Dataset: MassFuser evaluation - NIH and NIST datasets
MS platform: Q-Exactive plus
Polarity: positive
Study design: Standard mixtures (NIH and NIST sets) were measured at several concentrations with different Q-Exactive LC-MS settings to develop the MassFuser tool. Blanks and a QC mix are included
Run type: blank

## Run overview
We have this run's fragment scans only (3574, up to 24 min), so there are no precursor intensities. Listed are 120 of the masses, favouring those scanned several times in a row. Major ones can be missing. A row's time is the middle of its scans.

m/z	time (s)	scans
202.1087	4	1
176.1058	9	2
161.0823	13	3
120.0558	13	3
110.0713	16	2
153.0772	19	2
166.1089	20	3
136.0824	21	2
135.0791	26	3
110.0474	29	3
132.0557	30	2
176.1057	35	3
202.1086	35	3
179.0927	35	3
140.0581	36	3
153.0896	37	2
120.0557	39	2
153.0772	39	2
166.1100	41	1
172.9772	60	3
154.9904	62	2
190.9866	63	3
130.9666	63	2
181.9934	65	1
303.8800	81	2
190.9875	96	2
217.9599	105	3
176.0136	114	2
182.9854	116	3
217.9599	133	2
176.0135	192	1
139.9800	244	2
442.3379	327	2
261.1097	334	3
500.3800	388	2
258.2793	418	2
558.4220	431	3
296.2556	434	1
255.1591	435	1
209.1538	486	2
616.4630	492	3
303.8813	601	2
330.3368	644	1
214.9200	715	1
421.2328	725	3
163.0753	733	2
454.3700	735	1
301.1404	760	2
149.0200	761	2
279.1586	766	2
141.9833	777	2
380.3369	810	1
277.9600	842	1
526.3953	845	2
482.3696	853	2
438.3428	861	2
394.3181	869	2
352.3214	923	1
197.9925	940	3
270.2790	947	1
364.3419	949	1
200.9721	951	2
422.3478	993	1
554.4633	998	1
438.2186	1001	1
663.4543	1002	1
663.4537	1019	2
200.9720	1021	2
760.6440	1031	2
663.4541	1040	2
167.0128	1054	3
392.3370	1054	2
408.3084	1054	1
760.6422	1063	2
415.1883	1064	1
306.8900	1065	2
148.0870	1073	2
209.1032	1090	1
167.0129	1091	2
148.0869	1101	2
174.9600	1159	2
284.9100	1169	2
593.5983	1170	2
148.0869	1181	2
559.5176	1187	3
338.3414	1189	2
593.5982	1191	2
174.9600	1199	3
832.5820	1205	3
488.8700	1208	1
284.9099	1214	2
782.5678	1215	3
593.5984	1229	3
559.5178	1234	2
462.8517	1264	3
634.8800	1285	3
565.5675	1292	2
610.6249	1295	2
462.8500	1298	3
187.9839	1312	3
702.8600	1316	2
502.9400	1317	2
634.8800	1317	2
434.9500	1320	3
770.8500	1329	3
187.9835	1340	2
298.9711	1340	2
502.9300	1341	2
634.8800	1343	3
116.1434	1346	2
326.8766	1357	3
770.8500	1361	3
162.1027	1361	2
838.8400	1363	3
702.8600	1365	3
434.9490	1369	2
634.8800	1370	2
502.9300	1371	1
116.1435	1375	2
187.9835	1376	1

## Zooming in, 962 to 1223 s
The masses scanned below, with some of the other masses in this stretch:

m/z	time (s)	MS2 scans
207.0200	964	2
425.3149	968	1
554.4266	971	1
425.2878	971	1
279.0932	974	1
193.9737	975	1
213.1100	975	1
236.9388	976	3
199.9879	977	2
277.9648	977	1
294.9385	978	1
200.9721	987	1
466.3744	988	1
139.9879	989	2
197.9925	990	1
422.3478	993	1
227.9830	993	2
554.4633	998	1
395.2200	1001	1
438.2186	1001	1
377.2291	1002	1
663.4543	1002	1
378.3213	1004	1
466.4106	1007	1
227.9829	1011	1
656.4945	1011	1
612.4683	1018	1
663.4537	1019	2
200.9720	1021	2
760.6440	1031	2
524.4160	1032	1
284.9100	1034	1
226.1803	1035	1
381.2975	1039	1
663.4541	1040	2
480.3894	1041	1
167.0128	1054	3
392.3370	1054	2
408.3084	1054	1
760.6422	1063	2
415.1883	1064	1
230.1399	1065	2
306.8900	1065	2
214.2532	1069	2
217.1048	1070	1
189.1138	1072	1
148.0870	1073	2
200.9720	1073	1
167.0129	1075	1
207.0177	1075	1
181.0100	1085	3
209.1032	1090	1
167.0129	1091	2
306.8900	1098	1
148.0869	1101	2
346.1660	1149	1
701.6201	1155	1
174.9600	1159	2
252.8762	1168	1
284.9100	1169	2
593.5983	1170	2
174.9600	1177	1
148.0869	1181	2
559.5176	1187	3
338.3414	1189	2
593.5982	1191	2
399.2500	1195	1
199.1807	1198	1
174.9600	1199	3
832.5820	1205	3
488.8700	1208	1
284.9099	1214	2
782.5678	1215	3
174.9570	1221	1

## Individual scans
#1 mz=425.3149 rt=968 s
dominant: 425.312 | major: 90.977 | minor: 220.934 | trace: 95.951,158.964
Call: Ion formula C25H42N2NaO2+; adduct and structure open. Another ion of the same compound would help confirm this.

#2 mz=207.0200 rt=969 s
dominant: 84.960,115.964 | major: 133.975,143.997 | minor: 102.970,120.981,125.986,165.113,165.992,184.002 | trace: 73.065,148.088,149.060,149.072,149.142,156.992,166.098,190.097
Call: Reads as inorganic or metal-containing ion. Confidence 0.80.

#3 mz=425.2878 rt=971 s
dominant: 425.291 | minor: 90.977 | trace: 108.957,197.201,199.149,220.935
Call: Ion formula C22H42NaO6+; adduct and structure open. Another ion of the same compound would help confirm this.

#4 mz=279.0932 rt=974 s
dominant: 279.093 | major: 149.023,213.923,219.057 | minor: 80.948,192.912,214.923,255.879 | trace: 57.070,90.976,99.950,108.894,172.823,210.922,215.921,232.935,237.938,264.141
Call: Ion formula probably C18H16OP+. Much of the strong signal is not assigned to this ion.

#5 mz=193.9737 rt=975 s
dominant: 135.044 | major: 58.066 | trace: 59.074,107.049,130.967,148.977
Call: Reads as inorganic or metal-containing ion. This scan alone may not settle the call. Confidence 0.78.

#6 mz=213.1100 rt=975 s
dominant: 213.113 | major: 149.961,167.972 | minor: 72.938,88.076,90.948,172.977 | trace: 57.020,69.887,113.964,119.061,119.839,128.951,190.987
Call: Reads as inorganic or metal-containing ion. Confidence 0.80.

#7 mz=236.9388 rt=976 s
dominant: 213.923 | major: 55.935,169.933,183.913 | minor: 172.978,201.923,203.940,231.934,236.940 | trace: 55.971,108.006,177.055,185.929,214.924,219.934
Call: Reads as inorganic or metal-containing ion. Confidence 0.80.

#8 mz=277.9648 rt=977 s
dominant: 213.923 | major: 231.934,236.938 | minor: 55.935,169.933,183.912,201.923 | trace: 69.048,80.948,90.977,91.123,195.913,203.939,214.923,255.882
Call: Reads as inorganic or metal-containing ion. Confidence 0.80.

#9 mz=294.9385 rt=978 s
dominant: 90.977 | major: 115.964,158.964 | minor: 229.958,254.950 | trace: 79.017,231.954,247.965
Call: Reads as salt cluster ion. Confidence 0.80.

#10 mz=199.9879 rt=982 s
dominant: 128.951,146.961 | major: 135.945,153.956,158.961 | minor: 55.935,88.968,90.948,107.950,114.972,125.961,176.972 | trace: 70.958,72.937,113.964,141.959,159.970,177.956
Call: Reads as inorganic or metal-containing ion. Confidence 0.80.

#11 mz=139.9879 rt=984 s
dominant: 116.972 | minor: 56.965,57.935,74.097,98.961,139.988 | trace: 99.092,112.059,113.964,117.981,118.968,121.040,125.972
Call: Reads as inorganic or metal-containing ion. Confidence 0.80.

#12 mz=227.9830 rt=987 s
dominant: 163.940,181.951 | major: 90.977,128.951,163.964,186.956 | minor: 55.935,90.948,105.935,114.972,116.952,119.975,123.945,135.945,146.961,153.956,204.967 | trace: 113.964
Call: Reads as inorganic or metal-containing ion. Confidence 0.80.

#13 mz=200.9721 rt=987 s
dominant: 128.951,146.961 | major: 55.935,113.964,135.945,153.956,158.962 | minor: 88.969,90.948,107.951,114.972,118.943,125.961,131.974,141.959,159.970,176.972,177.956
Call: Reads as inorganic or metal-containing ion. Confidence 0.80.

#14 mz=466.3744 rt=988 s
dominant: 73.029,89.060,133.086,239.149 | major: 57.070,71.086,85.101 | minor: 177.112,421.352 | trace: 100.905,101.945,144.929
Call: Likely formula C24H48O7 ([M+NH4]+, ion C24H52NO7+). This scan alone may not settle the call. Confidence 0.84.
Peak formulas, by exact mass: 57.070: C4H9+; 71.086: C5H11+; 73.029: C3H5O2+; 85.101: C6H13+; 239.149: C10H23O6+; 421.352: C23H49O6+ loss of CH3NO
Candidates for C24H48O7 [M+NH4]+, with the chance of each: CCCCCCCCCCCCCC(=O)OCCOCCOCCOCCOCCO, p=0.06; CCCCCCCCCCCCCOCCOCCOCCOCCOCCOC=O (in silico), p=0.05; CCCCCCCCCCCCOCCOCCOCCOCCOCCOC(C)=O, p=0.03; none of these, p=0.86

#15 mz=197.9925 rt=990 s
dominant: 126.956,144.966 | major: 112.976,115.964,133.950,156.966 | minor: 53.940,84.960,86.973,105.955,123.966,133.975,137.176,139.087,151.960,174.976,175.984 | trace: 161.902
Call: Reads as inorganic or metal-containing ion. Confidence 0.80.

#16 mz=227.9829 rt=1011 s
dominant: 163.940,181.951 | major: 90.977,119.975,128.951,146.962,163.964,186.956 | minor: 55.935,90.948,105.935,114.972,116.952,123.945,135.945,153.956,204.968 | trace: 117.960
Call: Reads as inorganic or metal-containing ion. Confidence 0.80.

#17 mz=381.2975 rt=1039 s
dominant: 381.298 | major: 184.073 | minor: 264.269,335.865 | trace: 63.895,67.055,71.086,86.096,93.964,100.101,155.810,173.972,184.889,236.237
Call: No annotation.

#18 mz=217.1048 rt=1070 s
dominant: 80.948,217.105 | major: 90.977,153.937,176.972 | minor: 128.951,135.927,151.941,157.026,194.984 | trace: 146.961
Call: Reads as inorganic or metal-containing ion. Confidence 0.80.

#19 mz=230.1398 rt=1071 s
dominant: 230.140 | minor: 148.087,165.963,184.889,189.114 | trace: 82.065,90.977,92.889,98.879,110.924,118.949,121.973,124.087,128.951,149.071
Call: Ion formula probably C12H16N5+. This scan alone may not settle the call.

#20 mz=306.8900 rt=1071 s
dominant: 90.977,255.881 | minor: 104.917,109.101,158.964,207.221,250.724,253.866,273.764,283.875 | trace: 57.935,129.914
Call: Reads as inorganic or metal-containing ion. Confidence 0.80.

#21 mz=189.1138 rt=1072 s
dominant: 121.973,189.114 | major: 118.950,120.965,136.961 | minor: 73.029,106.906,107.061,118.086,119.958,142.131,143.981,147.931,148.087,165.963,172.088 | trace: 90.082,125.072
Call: Ion formula probably C10H13N4+. This scan alone may not settle the call. Much of the strong signal is not assigned to this ion.

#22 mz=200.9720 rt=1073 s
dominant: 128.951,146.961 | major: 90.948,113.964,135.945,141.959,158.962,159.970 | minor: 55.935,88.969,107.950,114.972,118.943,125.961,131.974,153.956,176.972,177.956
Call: Reads as inorganic or metal-containing ion. Confidence 0.80.

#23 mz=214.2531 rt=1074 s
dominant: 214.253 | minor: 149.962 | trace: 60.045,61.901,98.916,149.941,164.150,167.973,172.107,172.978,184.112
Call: Ion formula probably C14H32N+.

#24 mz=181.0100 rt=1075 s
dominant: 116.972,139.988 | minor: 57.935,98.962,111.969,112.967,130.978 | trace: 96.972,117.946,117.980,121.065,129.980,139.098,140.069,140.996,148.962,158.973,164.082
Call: Reads as inorganic or metal-containing ion. This scan alone may not settle the call. Confidence 0.78.

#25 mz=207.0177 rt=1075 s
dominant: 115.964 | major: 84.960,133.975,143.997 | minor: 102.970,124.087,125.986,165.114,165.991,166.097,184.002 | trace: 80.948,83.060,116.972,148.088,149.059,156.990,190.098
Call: Reads as inorganic or metal-containing ion. Confidence 0.80.

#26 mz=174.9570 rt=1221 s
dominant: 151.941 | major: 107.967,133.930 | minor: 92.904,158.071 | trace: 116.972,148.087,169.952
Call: Reads as inorganic or metal-containing ion. Confidence 0.80.

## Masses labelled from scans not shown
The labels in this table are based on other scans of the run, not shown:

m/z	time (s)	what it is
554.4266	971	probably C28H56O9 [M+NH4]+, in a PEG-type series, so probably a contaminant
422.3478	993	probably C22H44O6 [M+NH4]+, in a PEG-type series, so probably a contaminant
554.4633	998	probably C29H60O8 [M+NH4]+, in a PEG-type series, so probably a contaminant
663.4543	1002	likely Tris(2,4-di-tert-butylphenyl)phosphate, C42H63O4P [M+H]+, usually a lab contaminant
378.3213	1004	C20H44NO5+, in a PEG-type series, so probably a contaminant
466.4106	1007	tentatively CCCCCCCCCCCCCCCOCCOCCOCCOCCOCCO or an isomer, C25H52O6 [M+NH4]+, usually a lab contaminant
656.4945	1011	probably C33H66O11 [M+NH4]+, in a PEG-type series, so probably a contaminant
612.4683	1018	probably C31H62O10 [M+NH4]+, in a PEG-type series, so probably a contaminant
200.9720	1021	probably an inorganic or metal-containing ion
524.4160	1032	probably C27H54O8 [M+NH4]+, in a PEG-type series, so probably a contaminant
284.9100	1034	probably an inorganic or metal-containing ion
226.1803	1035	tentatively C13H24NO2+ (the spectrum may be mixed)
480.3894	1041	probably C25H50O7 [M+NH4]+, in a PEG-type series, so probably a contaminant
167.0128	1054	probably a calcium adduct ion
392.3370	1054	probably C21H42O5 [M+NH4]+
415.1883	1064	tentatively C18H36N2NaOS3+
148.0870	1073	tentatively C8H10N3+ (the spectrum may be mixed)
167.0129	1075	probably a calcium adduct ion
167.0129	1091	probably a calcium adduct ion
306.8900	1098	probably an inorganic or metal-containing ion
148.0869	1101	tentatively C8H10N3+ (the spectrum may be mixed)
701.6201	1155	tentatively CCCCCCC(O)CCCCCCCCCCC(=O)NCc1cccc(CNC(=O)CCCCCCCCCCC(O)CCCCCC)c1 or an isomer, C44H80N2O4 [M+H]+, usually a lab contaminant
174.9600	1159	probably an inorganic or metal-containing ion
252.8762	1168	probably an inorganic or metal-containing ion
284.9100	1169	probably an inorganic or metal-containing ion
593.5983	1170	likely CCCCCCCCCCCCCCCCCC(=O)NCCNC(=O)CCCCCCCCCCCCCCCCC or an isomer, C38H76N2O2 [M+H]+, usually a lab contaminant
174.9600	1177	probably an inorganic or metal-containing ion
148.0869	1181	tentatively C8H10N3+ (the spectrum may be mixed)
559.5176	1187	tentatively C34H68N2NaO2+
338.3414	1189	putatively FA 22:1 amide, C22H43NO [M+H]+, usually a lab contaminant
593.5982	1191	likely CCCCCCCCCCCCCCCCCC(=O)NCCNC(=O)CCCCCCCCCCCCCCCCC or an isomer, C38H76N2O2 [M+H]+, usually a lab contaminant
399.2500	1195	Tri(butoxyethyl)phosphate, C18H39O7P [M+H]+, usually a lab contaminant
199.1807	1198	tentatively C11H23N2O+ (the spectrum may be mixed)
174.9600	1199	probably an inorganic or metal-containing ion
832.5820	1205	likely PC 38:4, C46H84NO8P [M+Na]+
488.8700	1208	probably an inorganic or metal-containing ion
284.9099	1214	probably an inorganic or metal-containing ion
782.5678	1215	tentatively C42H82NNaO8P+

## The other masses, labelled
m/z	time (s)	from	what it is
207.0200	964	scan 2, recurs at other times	probably an inorganic or metal-containing ion (perhaps background, or a peak's tail)
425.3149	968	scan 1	probably C25H42N2NaO2+
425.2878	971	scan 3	probably C22H42NaO6+
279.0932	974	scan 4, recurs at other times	tentatively C18H16OP+ (the spectrum may be mixed) (perhaps background, or a peak's tail)
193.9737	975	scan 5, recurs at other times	probably an inorganic or metal-containing ion (perhaps background, or a peak's tail)
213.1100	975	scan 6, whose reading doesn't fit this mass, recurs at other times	unknown (perhaps background, or a peak's tail)
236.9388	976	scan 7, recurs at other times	probably an inorganic or metal-containing ion (perhaps background, or a peak's tail)
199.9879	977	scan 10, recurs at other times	probably an inorganic or metal-containing ion (perhaps background, or a peak's tail)
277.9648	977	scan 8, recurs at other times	probably an inorganic or metal-containing ion (perhaps background, or a peak's tail)
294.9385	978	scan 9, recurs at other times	probably a salt cluster ion (perhaps background, or a peak's tail)
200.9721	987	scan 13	probably an inorganic or metal-containing ion
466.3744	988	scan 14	probably C24H48O7 [M+NH4]+, in a PEG-type series, so probably a contaminant
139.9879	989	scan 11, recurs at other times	probably an inorganic or metal-containing ion (perhaps background, or a peak's tail)
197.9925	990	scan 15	probably an inorganic or metal-containing ion
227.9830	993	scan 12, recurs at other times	probably an inorganic or metal-containing ion (perhaps background, or a peak's tail)
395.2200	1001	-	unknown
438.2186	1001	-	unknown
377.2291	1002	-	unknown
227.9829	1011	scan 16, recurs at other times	probably an inorganic or metal-containing ion (perhaps background, or a peak's tail)
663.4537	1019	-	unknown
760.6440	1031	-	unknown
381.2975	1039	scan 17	unknown
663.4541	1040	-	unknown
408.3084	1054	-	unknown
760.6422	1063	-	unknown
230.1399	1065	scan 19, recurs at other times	tentatively C12H16N5+ (perhaps background, or a peak's tail)
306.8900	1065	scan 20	probably an inorganic or metal-containing ion
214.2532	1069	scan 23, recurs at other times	tentatively C14H32N+ (perhaps background, or a peak's tail)
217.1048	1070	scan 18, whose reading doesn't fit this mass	unknown
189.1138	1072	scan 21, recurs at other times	tentatively C10H13N4+ (the spectrum may be mixed) (perhaps background, or a peak's tail)
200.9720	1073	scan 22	probably an inorganic or metal-containing ion
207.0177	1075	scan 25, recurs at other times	probably an inorganic or metal-containing ion (perhaps background, or a peak's tail)
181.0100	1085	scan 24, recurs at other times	probably an inorganic or metal-containing ion (perhaps background, or a peak's tail)
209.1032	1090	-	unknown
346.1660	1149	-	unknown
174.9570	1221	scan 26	probably an inorganic or metal-containing ion